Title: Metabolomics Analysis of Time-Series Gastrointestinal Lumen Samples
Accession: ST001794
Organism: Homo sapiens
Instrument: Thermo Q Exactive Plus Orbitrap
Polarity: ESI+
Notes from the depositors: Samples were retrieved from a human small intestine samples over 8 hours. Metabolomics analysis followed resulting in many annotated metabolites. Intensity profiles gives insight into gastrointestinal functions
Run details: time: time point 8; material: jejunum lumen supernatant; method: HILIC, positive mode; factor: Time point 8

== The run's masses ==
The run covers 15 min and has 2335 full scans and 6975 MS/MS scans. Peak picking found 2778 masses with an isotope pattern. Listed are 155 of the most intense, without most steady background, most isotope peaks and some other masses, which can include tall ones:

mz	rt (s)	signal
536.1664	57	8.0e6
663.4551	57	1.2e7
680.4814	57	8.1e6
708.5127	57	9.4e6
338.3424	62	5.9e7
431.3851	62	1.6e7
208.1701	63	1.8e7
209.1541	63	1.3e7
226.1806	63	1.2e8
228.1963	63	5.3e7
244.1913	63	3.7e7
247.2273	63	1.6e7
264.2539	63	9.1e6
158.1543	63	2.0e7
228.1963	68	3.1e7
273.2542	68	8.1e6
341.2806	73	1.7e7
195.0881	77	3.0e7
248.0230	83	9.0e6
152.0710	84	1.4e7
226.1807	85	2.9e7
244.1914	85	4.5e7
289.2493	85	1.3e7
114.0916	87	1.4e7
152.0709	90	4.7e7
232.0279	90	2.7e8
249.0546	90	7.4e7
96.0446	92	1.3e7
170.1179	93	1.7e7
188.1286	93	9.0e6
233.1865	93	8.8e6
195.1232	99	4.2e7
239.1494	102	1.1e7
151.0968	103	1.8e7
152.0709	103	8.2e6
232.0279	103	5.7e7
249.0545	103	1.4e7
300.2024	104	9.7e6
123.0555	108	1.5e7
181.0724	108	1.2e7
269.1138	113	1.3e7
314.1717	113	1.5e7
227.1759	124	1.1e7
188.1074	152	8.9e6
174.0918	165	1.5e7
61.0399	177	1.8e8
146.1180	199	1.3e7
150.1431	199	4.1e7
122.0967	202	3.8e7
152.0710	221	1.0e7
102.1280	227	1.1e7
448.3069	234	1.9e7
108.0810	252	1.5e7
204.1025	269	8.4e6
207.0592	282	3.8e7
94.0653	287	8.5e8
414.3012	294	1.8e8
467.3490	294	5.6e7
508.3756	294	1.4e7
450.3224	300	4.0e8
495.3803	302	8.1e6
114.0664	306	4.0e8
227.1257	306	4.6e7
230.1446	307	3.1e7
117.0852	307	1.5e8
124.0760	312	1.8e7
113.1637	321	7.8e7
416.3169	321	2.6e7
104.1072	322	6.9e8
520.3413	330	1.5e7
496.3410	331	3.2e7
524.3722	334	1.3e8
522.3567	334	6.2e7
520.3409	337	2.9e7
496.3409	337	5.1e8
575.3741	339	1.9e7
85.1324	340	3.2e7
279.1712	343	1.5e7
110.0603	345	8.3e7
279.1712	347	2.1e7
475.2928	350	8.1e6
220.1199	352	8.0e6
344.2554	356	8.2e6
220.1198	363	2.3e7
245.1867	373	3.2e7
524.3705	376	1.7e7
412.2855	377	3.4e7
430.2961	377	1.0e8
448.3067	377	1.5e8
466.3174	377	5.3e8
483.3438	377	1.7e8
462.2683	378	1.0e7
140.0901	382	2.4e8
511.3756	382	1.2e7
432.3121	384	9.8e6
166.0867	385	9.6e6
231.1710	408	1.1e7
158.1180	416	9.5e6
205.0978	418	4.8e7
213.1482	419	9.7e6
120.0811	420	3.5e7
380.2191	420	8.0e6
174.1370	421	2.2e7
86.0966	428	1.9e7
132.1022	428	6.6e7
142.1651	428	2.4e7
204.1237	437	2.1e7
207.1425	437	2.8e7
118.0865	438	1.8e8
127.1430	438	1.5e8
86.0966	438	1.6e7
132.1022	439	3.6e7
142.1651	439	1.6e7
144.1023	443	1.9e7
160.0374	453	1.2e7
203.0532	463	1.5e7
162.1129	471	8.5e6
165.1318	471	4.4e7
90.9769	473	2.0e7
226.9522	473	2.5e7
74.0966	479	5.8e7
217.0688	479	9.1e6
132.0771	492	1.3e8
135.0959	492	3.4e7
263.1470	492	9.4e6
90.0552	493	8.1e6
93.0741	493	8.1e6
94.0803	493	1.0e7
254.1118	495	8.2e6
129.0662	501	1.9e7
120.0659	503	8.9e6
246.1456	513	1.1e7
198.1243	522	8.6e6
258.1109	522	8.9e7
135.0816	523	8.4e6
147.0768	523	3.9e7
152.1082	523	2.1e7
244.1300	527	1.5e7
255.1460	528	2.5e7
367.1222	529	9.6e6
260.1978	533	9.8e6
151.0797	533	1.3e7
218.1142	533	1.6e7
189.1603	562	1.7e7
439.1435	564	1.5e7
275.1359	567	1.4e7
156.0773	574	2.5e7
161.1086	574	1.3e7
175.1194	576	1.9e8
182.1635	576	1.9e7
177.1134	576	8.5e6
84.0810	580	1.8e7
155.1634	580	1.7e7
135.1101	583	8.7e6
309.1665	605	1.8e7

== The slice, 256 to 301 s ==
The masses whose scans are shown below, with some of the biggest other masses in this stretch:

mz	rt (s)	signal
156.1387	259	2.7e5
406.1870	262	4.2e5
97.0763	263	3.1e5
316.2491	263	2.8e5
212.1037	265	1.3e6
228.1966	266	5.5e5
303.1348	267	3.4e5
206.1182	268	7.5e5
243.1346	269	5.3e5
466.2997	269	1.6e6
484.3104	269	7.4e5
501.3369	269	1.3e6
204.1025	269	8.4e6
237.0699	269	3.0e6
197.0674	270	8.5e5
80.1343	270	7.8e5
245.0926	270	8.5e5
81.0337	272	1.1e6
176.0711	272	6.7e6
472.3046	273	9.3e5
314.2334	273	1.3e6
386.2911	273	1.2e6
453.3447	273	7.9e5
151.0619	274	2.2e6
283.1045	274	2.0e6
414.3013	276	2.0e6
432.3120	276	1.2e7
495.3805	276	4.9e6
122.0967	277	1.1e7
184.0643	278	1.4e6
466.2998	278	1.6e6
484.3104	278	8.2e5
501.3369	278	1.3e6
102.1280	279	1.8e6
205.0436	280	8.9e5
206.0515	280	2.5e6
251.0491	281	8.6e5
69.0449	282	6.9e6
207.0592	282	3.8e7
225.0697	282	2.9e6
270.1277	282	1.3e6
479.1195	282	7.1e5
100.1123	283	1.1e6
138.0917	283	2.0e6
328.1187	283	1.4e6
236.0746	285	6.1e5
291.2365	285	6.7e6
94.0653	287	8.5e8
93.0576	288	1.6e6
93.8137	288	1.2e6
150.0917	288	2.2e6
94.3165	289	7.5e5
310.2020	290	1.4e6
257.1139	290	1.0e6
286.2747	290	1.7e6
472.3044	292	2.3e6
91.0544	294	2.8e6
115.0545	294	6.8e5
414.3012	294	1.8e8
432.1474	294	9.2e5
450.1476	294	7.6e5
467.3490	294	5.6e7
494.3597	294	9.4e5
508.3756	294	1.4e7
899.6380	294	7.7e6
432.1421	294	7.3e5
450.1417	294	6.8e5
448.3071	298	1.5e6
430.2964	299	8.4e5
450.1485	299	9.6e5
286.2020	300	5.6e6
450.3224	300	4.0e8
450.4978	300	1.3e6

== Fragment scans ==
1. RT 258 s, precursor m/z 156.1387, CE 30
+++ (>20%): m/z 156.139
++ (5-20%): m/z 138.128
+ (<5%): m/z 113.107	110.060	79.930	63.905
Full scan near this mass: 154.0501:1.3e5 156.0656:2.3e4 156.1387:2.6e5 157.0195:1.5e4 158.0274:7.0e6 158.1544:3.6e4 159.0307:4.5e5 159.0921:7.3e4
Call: Composition C9H18NO+; not identified further.
Peak assignments:
- m/z 138.128 C9H16N+
- m/z 156.139 precursor

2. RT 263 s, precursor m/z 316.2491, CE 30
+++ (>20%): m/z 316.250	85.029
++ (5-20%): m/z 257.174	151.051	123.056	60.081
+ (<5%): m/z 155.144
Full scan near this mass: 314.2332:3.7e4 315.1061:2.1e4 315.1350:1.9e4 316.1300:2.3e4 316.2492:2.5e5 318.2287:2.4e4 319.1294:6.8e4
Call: Lipid: CAR 10:0 (C17H33NO4, [M+H]+).
Peak assignments:
- m/z 60.081 C3H10N+
- m/z 85.029 C4H5O2+
- m/z 316.250 precursor

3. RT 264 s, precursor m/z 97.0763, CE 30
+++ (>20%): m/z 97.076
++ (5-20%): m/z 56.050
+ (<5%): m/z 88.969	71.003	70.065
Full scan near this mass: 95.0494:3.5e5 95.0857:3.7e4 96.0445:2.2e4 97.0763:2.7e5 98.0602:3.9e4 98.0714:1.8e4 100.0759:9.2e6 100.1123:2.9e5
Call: Composition C5H9N2+; not identified further.
Peak assignments:
- m/z 56.050 C3H6N+
- m/z 70.065 C4H8N+
- m/z 97.076 precursor

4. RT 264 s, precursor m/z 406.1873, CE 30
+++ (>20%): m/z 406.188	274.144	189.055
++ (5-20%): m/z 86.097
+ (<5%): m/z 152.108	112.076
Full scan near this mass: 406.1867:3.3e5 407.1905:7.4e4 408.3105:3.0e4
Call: Composition C21H28NO7+; not identified further.
Peak assignments:
- m/z 86.097 C5H12N+
- m/z 189.055 C11H9O3+
- m/z 274.144 C16H20NO3+
- m/z 406.188 precursor

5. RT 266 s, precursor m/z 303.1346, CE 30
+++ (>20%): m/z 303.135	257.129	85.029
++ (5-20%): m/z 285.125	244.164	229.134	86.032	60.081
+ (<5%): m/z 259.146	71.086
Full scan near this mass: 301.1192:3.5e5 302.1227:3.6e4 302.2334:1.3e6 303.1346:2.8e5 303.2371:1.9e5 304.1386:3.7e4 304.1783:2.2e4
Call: C16H19N2O4+; most likely C16H18N2O4 as [M+H]+. No structure assigned.
Candidates for C16H18N2O4 [M+H]+, with the chance of each:
- 0.11 C=CC1=C(C)C(=CC2=C(C)C(CCC(=O)O)C(=O)N2)NC1=O
- 0.89 not listed
Peak assignments:
- m/z 60.081 C3H10N+
- m/z 85.029 C4H5O2+
- m/z 229.134 C14H17N2O+
- m/z 257.129 C15H17N2O2+
- m/z 303.135 precursor

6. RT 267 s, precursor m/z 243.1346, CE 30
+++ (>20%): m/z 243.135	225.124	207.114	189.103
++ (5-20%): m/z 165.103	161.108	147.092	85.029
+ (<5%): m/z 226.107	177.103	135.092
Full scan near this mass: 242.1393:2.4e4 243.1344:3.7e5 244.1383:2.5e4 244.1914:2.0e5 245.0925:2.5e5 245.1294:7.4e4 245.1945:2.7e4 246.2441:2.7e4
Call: C11H19N2O4+; most likely C11H18N2O4 as [M+H]+. No structure assigned.
Peak assignments:
- m/z 85.029 C4H5O2+
- m/z 135.092 C8H11N2+
- m/z 147.092 C9H11N2+
- m/z 161.108 C10H13N2+
- m/z 165.103 C9H13N2O+
- m/z 177.103 C10H13N2O+
- m/z 189.103 C11H13N2O+
- m/z 207.114 C11H15N2O2+
- m/z 225.124 C11H17N2O3+
- m/z 226.107 C11H16NO4+
- m/z 243.135 precursor

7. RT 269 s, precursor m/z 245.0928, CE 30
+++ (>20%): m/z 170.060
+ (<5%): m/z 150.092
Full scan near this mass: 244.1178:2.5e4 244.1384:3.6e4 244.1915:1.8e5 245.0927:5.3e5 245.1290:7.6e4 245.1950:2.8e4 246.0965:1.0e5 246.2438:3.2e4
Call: C13H13N2O3+; most likely C13H12N2O3 as [M+H]+. No structure assigned. Likely class: Carboxylic acids and derivatives.
Candidates for C13H12N2O3 [M+H]+, with the chance of each:
- 0.16 Indolyl-3-acryloylglycine, O=C(O)CNC(=O)C=Cc1c[nH]c2ccccc12
- 0.15 2-[3-(1H-indol-2-yl)prop-2-enoylamino]acetic acid, O=C(O)CNC(=O)C=Cc1cc2ccccc2[nH]1
- 0.03 2-[(4-pyrrol-1-ylbenzoyl)amino]acetic acid, O=C(O)CNC(=O)c1ccc(-n2cccc2)cc1
- 0.66 not listed
Peak assignments:
- m/z 170.060 C11H8NO+

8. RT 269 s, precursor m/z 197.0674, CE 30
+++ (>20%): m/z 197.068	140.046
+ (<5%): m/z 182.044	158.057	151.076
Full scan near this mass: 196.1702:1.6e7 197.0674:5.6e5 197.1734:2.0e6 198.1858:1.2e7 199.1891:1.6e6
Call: C7H9N4O3+; most likely C7H8N4O3 as [M+H]+. No structure assigned.
Candidates for C7H8N4O3 [M+H]+, with the chance of each:
- 0.34 1,7-dimethyluric acid, Cn1c(=O)[nH]c2[nH]c(=O)n(C)c2c1=O
- 0.66 not listed
Peak assignments:
- m/z 140.046 C5H6N3O2+
- m/z 158.057 C5H8N3O3+
- m/z 197.068 precursor

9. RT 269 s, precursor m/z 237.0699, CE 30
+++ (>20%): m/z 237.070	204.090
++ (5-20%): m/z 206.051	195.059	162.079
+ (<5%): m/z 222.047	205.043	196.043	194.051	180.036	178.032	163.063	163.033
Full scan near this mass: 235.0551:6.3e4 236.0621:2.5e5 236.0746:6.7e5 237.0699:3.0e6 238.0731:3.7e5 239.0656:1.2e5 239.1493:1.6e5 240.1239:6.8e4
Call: C11H13N2O2S+; most likely C11H12N2O2S as [M+H]+. No structure assigned.
Peak assignments:
- m/z 162.079 C9H10N2O+•
- m/z 163.033 C8H7N2S+
- m/z 163.063 C9H9NO2+•
- m/z 178.032 C9H8NOS+
- m/z 195.059 C9H11N2OS+
- m/z 196.043 C9H10NO2S+
- m/z 204.090 C11H12N2O2+•
- m/z 205.043 C10H9N2OS+
- m/z 206.051 C10H10N2OS+•
- m/z 237.070 precursor

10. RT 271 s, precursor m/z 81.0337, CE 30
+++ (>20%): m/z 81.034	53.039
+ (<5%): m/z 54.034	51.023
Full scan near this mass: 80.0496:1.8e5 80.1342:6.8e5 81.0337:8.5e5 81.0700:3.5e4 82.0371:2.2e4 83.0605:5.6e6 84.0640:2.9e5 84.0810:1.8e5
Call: Composition C5H5O+; not identified further.
Candidates, with the chance of each:
- 0.06 cyclopent-2-yn-1-one, O=C1C#CCC1 as [M+H]+
- 0.05 Furfuryl alcohol, OCc1ccco1 as [M+H-H2O]+
- 0.89 not listed
Peak assignments:
- m/z 53.039 C4H5+
- m/z 81.034 precursor

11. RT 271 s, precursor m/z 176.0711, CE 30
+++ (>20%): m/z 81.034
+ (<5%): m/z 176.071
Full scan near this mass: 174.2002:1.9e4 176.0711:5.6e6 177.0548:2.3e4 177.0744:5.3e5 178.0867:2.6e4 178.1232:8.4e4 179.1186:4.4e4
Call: Composition C10H10NO2+; not identified further.
Peak assignments:
- m/z 81.034 C5H5O+
- m/z 176.071 precursor

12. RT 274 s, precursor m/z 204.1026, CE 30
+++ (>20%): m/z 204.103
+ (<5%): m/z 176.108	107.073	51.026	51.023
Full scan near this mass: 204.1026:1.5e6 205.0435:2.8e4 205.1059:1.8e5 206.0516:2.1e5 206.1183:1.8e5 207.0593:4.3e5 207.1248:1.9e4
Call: Composition C12H14NO2+; not identified further.
Peak assignments:
- m/z 51.023 C4H3+
- m/z 107.073 C7H9N+•
- m/z 176.108 C11H14NO+
- m/z 204.103 precursor

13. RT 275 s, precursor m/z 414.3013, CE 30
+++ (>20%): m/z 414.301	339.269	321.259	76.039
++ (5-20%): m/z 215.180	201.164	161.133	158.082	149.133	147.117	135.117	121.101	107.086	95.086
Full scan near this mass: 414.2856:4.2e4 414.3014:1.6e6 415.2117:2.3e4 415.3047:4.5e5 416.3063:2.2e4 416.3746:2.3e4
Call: Composition C26H40NO3+; not identified further. Likely class: Steroids and steroid derivatives.
Peak assignments:
- m/z 76.039 C2H6NO2+
- m/z 95.086 C7H11+
- m/z 107.086 C8H11+
- m/z 121.101 C9H13+
- m/z 135.117 C10H15+
- m/z 147.117 C11H15+
- m/z 149.133 C11H17+
- m/z 158.082 C7H12NO3+
- m/z 161.133 C12H17+
- m/z 201.164 C15H21+
- m/z 215.180 C16H23+
- m/z 321.259 C24H33+
- m/z 339.269 C24H35O+
- m/z 414.301 precursor

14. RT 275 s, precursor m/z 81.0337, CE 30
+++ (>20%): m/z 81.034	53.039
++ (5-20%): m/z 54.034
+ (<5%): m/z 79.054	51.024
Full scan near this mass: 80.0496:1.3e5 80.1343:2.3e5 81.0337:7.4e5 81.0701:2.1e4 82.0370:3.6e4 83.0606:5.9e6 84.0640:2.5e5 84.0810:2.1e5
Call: Elutes with scan 11, whose fragments include this mass, so it may be a piece broken off in the ion source. Without that clue: Composition C5H5O+; not identified further.
Peak assignments:
- m/z 53.039 C4H5+
- m/z 81.034 precursor

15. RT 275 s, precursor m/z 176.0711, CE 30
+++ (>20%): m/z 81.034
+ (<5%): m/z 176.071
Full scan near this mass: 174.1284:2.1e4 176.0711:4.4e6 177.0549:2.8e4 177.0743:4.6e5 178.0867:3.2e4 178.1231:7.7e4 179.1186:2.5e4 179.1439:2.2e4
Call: Composition C10H10NO2+; not identified further.
Peak assignments:
- m/z 81.034 C5H5O+
- m/z 176.071 precursor

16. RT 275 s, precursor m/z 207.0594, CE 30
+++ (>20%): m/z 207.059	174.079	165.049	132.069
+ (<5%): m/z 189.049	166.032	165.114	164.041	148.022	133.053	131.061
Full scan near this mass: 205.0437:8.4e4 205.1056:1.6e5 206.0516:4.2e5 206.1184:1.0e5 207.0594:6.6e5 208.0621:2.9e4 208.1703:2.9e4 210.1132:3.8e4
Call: C10H11N2OS+; most likely C10H10N2OS as [M+H]+. No structure assigned. Likely class: Indoles and derivatives.
Peak assignments:
- m/z 131.061 C8H7N2+
- m/z 132.069 C8H8N2+•
- m/z 148.022 C8H6NS+
- m/z 165.049 C8H9N2S+
- m/z 166.032 C8H8NOS+
- m/z 174.079 C10H10N2O+•
- m/z 189.049 C10H9N2S+
- m/z 207.059 precursor

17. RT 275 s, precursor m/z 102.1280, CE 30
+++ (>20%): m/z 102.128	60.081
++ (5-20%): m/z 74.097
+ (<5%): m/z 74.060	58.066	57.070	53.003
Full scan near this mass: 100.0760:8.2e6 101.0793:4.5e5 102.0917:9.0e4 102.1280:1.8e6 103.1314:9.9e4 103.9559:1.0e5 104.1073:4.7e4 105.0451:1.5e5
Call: Composition C6H16N+; not identified further. Likely class: Organonitrogen compounds.
Peak assignments:
- m/z 58.066 C3H8N+
- m/z 60.081 C3H10N+
- m/z 74.097 C4H12N+
- m/z 102.128 precursor

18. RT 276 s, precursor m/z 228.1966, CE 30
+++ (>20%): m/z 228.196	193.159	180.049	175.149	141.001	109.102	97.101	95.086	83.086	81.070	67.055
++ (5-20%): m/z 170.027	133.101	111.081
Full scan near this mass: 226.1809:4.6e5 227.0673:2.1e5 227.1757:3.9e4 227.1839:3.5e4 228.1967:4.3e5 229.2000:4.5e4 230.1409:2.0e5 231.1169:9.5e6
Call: Composition C13H26NO2+; not identified further. Likely class: Fatty Acyls.
Peak assignments:
- m/z 67.055 C5H7+
- m/z 81.070 C6H9+
- m/z 83.086 C6H11+
- m/z 95.086 C7H11+
- m/z 97.101 C7H13+
- m/z 109.102 C8H13+
- m/z 111.081 C7H11O+
- m/z 133.101 C10H13+
- m/z 175.149 C13H19+
- m/z 193.159 C13H21O+
- m/z 228.196 precursor

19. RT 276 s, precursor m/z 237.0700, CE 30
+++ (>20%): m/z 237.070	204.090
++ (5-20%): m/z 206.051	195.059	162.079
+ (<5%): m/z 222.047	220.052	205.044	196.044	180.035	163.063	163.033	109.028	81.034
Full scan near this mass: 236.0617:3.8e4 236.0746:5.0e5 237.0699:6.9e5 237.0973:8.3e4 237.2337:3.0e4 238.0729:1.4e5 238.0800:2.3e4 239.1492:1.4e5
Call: C11H13N2O2S+; most likely C11H12N2O2S as [M+H]+. No structure assigned.
Peak assignments:
- m/z 81.034 C5H5O+
- m/z 109.028 C6H5O2+
- m/z 162.079 C9H10N2O+•
- m/z 163.033 C8H7N2S+
- m/z 195.059 C9H11N2OS+
- m/z 196.044 C9H10NO2S+
- m/z 204.090 C11H12N2O2+•
- m/z 205.044 C10H9N2OS+
- m/z 206.051 C10H10N2OS+•
- m/z 237.070 precursor

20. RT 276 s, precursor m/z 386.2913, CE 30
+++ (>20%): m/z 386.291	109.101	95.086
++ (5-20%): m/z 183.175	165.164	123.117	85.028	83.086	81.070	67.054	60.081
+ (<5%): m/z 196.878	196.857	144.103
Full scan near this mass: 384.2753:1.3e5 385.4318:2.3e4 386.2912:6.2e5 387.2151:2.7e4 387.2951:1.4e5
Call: C21H40NO5+; most likely C21H39NO5 as [M+H]+. No structure assigned.
Peak assignments:
- m/z 60.081 C3H10N+
- m/z 67.054 C5H7+
- m/z 81.070 C6H9+
- m/z 83.086 C6H11+
- m/z 85.028 C4H5O2+
- m/z 95.086 C7H11+
- m/z 109.101 C8H13+
- m/z 123.117 C9H15+
- m/z 144.103 C7H14NO2+
- m/z 165.164 C12H21+
- m/z 183.175 C12H23O+
- m/z 386.291 precursor

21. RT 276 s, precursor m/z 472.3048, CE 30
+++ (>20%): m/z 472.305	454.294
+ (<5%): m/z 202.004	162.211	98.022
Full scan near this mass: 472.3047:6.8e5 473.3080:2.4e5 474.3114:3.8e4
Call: Composition C26H43NNaO5+; not identified further.
Peak assignments:
- m/z 454.294 C26H41NNaO4+
- m/z 472.305 precursor

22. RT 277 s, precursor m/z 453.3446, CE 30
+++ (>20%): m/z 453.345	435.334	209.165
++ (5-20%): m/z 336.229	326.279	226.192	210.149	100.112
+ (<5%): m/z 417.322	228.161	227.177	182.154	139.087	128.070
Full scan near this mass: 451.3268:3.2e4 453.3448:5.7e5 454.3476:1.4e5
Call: Composition C24H45N4O4+; not identified further.
Peak assignments:
- m/z 100.112 C6H14N+
- m/z 128.070 C6H10NO2+
- m/z 139.087 C7H11N2O+
- m/z 182.154 C11H20NO+
- m/z 209.165 C12H21N2O+
- m/z 210.149 C12H20NO2+
- m/z 226.192 C12H24N3O+
- m/z 227.177 C12H23N2O2+
- m/z 228.161 C12H22NO3+
- m/z 336.229 C18H30N3O3+
- m/z 435.334 C24H43N4O3+
- m/z 453.345 precursor

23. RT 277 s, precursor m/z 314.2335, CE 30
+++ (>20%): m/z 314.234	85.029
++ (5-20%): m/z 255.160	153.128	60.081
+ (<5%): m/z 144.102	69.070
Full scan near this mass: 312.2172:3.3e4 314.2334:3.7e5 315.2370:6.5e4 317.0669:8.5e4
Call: [M]+ of CAR 10:1, C17H32NO4; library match, given at the level the spectrum supports. The chain is known only by its carbons and double bonds. (acylcarnitine).
Peak assignments:
- m/z 60.081 C3H10N+
- m/z 85.029 C4H5O2+
- m/z 153.128 C10H17O+
- m/z 255.160 C14H23O4+
- m/z 314.234 precursor

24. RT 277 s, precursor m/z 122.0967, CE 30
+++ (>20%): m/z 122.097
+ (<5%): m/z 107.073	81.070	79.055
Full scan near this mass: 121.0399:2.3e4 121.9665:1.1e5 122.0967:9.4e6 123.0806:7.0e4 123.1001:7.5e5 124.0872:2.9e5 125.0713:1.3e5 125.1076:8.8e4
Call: Composition C8H12N+; not identified further.
Peak assignments:
- m/z 79.055 C6H7+
- m/z 81.070 C6H9+
- m/z 107.073 C7H9N+•
- m/z 122.097 precursor

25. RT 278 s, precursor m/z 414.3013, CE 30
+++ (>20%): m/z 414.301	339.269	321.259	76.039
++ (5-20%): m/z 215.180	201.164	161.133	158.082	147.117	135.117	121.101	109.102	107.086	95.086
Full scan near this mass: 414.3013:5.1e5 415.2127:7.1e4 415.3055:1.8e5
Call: Composition C26H40NO3+; not identified further. Likely class: Steroids and steroid derivatives.
Peak assignments:
- m/z 76.039 C2H6NO2+
- m/z 95.086 C7H11+
- m/z 107.086 C8H11+
- m/z 109.102 C8H13+
- m/z 121.101 C9H13+
- m/z 135.117 C10H15+
- m/z 147.117 C11H15+
- m/z 158.082 C7H12NO3+
- m/z 161.133 C12H17+
- m/z 201.164 C15H21+
- m/z 215.180 C16H23+
- m/z 321.259 C24H33+
- m/z 339.269 C24H35O+
- m/z 414.301 precursor

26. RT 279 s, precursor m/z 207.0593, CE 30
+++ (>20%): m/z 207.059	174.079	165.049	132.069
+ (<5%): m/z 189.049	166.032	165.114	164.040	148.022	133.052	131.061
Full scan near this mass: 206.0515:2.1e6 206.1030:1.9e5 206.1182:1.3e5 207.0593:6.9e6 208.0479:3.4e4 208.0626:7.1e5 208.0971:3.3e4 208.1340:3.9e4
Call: Composition C10H11N2OS+; not identified further. Likely class: Indoles and derivatives.
Peak assignments:
- m/z 131.061 C8H7N2+
- m/z 132.069 C8H8N2+•
- m/z 148.022 C8H6NS+
- m/z 165.049 C8H9N2S+
- m/z 166.032 C8H8NOS+
- m/z 174.079 C10H10N2O+•
- m/z 189.049 C10H9N2S+
- m/z 207.059 precursor

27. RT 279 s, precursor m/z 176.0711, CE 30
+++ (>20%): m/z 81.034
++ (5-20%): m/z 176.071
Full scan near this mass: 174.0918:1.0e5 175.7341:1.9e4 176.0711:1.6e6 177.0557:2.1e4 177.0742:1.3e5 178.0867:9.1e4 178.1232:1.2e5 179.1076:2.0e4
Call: Composition C10H10NO2+; not identified further.
Peak assignments:
- m/z 81.034 C5H5O+
- m/z 176.071 precursor

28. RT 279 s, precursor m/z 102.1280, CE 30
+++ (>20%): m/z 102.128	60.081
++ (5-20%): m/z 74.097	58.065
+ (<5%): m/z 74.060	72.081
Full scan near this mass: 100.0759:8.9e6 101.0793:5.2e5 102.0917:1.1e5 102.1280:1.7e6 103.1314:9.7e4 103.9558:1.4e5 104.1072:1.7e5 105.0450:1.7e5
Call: Composition C6H16N+; not identified further. Likely class: Organonitrogen compounds.
Peak assignments:
- m/z 58.065 C3H8N+
- m/z 60.081 C3H10N+
- m/z 74.097 C4H12N+
- m/z 102.128 precursor

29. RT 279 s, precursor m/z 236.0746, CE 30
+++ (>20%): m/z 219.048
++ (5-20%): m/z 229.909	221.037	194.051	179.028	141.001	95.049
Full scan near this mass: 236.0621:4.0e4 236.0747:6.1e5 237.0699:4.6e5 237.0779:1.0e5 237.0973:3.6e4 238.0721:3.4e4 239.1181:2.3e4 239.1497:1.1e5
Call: C12H10O2S, seen as [M+NH4]+; assigned to Diphenylsulfone, O=S(=O)(c1ccccc1)c1ccccc1. Likely class: Benzene and substituted derivatives.
Candidates for C12H10O2S [M+NH4]+, with the chance of each:
- 0.93 Diphenylsulfone, O=S(=O)(c1ccccc1)c1ccccc1
- 0.07 not listed
Peak assignments:
- m/z 95.049 C6H7O+
- m/z 141.001 C6H5O2S+ from *S(=O)(=O)c1ccccc1
- m/z 219.048 C12H11O2S+

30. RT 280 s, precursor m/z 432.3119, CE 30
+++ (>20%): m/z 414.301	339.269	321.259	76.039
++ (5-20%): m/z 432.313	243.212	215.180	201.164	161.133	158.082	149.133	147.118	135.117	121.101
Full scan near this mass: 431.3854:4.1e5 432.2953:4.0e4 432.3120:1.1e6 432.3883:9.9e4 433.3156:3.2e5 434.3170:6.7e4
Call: Composition C26H42NO4+; not identified further. Likely class: Steroids and steroid derivatives.
Peak assignments:
- m/z 76.039 C2H6NO2+
- m/z 121.101 C9H13+
- m/z 135.117 C10H15+
- m/z 147.118 C11H15+
- m/z 149.133 C11H17+
- m/z 158.082 C7H12NO3+
- m/z 161.133 C12H17+
- m/z 201.164 C15H21+
- m/z 215.180 C16H23+
- m/z 243.212 C18H27+
- m/z 321.259 C24H33+
- m/z 339.269 C24H35O+
- m/z 414.301 C26H40NO3+
- m/z 432.313 precursor

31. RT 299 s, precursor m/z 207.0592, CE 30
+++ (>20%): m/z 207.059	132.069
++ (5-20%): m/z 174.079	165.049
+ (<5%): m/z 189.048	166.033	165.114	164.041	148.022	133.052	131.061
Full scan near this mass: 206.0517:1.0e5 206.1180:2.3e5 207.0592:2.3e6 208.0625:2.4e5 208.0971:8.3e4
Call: C10H11N2OS+; most likely C10H10N2OS as [M+H]+. No structure assigned. Likely class: Indoles and derivatives.
Peak assignments:
- m/z 131.061 C8H7N2+
- m/z 132.069 C8H8N2+•
- m/z 148.022 C8H6NS+
- m/z 165.049 C8H9N2S+
- m/z 166.033 C8H8NOS+
- m/z 174.079 C10H10N2O+•
- m/z 189.048 C10H9N2S+
- m/z 207.059 precursor

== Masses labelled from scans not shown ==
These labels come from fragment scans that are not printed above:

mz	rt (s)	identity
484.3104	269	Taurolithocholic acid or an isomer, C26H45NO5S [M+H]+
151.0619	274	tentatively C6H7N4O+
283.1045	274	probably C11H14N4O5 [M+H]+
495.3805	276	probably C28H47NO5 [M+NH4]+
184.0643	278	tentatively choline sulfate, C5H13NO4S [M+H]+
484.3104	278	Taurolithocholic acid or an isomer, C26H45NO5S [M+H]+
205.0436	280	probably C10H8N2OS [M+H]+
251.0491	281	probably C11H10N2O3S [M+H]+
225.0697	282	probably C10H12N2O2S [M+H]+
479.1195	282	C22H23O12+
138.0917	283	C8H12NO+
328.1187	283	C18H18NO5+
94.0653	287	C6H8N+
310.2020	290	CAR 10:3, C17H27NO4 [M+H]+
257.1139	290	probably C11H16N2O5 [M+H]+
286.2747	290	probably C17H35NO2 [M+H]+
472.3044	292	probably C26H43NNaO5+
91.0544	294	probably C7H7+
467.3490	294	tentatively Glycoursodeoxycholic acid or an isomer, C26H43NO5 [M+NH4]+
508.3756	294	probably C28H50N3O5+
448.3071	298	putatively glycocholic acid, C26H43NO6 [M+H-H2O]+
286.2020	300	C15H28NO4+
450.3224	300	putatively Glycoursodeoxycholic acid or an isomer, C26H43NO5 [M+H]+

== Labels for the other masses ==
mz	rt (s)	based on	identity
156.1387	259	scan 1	C9H18NO+
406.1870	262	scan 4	C21H28NO7+
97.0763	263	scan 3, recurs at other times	C5H9N2+ (perhaps background, or a peak's tail)
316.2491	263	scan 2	CAR 10:0, C17H33NO4 [M+H]+
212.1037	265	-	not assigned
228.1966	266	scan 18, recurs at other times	C13H26NO2+ (perhaps background, or a peak's tail)
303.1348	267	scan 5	probably C16H18N2O4 [M+H]+
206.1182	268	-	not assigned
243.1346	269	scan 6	probably C11H18N2O4 [M+H]+
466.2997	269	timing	probably [M+H-H2O]+ of the molecule that gives 484.3104 (Taurolithocholic acid or an isomer)
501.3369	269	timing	probably [M+NH4]+ of the molecule that gives 484.3104 (Taurolithocholic acid or an isomer)
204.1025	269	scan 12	C12H14NO2+
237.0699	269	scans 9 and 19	probably C11H12N2O2S [M+H]+
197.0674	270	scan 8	probably C7H8N4O3 [M+H]+
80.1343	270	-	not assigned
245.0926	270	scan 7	probably C13H12N2O3 [M+H]+
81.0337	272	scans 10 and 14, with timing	C5H5O+, probably an in-source fragment of the molecule that gives 176.0711 (C10H10NO2+)
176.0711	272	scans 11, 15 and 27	C10H10NO2+
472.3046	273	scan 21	C26H43NNaO5+
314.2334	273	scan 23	putatively CAR 10:1, C17H32NO4 [M]+
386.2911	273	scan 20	probably C21H39NO5 [M+H]+
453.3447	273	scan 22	C24H45N4O4+
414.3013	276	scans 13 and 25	C26H40NO3+
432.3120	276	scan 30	C26H42NO4+
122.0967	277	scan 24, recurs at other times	C8H12N+ (perhaps background, or a peak's tail)
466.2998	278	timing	probably [M+H-H2O]+ of the molecule that gives 484.3104 (Taurolithocholic acid or an isomer)
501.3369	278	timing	probably [M+NH4]+ of the molecule that gives 484.3104 (Taurolithocholic acid or an isomer)
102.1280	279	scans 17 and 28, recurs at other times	C6H16N+ (perhaps background, or a peak's tail)
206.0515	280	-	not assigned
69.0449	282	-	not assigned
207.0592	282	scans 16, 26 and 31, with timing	probably [M+H-H2O]+ of the molecule that gives 225.0697 (C10H12N2O2S)
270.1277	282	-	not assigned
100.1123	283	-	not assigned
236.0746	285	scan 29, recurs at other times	Diphenylsulfone, C12H10O2S [M+NH4]+, usually a lab contaminant (perhaps background, or a peak's tail)
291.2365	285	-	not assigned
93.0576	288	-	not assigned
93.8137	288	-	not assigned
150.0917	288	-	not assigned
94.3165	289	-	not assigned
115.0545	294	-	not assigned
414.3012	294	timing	probably [M+H-2H2O]+ of the molecule that gives 467.3490 (tentatively Glycoursodeoxycholic acid or an isomer)
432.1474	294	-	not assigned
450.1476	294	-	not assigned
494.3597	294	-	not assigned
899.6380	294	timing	probably [2M+H]+ of the molecule that gives 467.3490 (tentatively Glycoursodeoxycholic acid or an isomer)
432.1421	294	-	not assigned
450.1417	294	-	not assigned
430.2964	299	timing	probably [M+H-2H2O]+ of the molecule that gives 448.3071 (putatively glycocholic acid)
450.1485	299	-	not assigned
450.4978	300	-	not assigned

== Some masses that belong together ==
- At 269 s, 3 masses probably come from one molecule, Taurolithocholic acid or an isomer (C26H45NO5S): 484.3104 [M+H]+, 501.3369 [M+NH4]+ and 466.2997 [M+H-H2O]+.
- At 278 s, 3 masses probably come from one molecule, Taurolithocholic acid or an isomer (C26H45NO5S): 484.3104 [M+H]+, 501.3369 [M+NH4]+ and 466.2998 [M+H-H2O]+.
- At 282 s, 2 masses probably come from one molecule, C10H12N2O2S: 225.0697 [M+H]+ and 207.0592 [M+H-H2O]+.
- At 294 s, 3 masses probably come from one molecule, tentatively Glycoursodeoxycholic acid or an isomer (C26H43NO5): 467.3490 [M+NH4]+, 414.3012 [M+H-2H2O]+ and 899.6380 [2M+H]+.
- At 298 s, 2 masses probably come from one molecule, putatively glycocholic acid (C26H43NO6): 448.3071 [M+H-H2O]+ and 430.2964 [M+H-2H2O]+.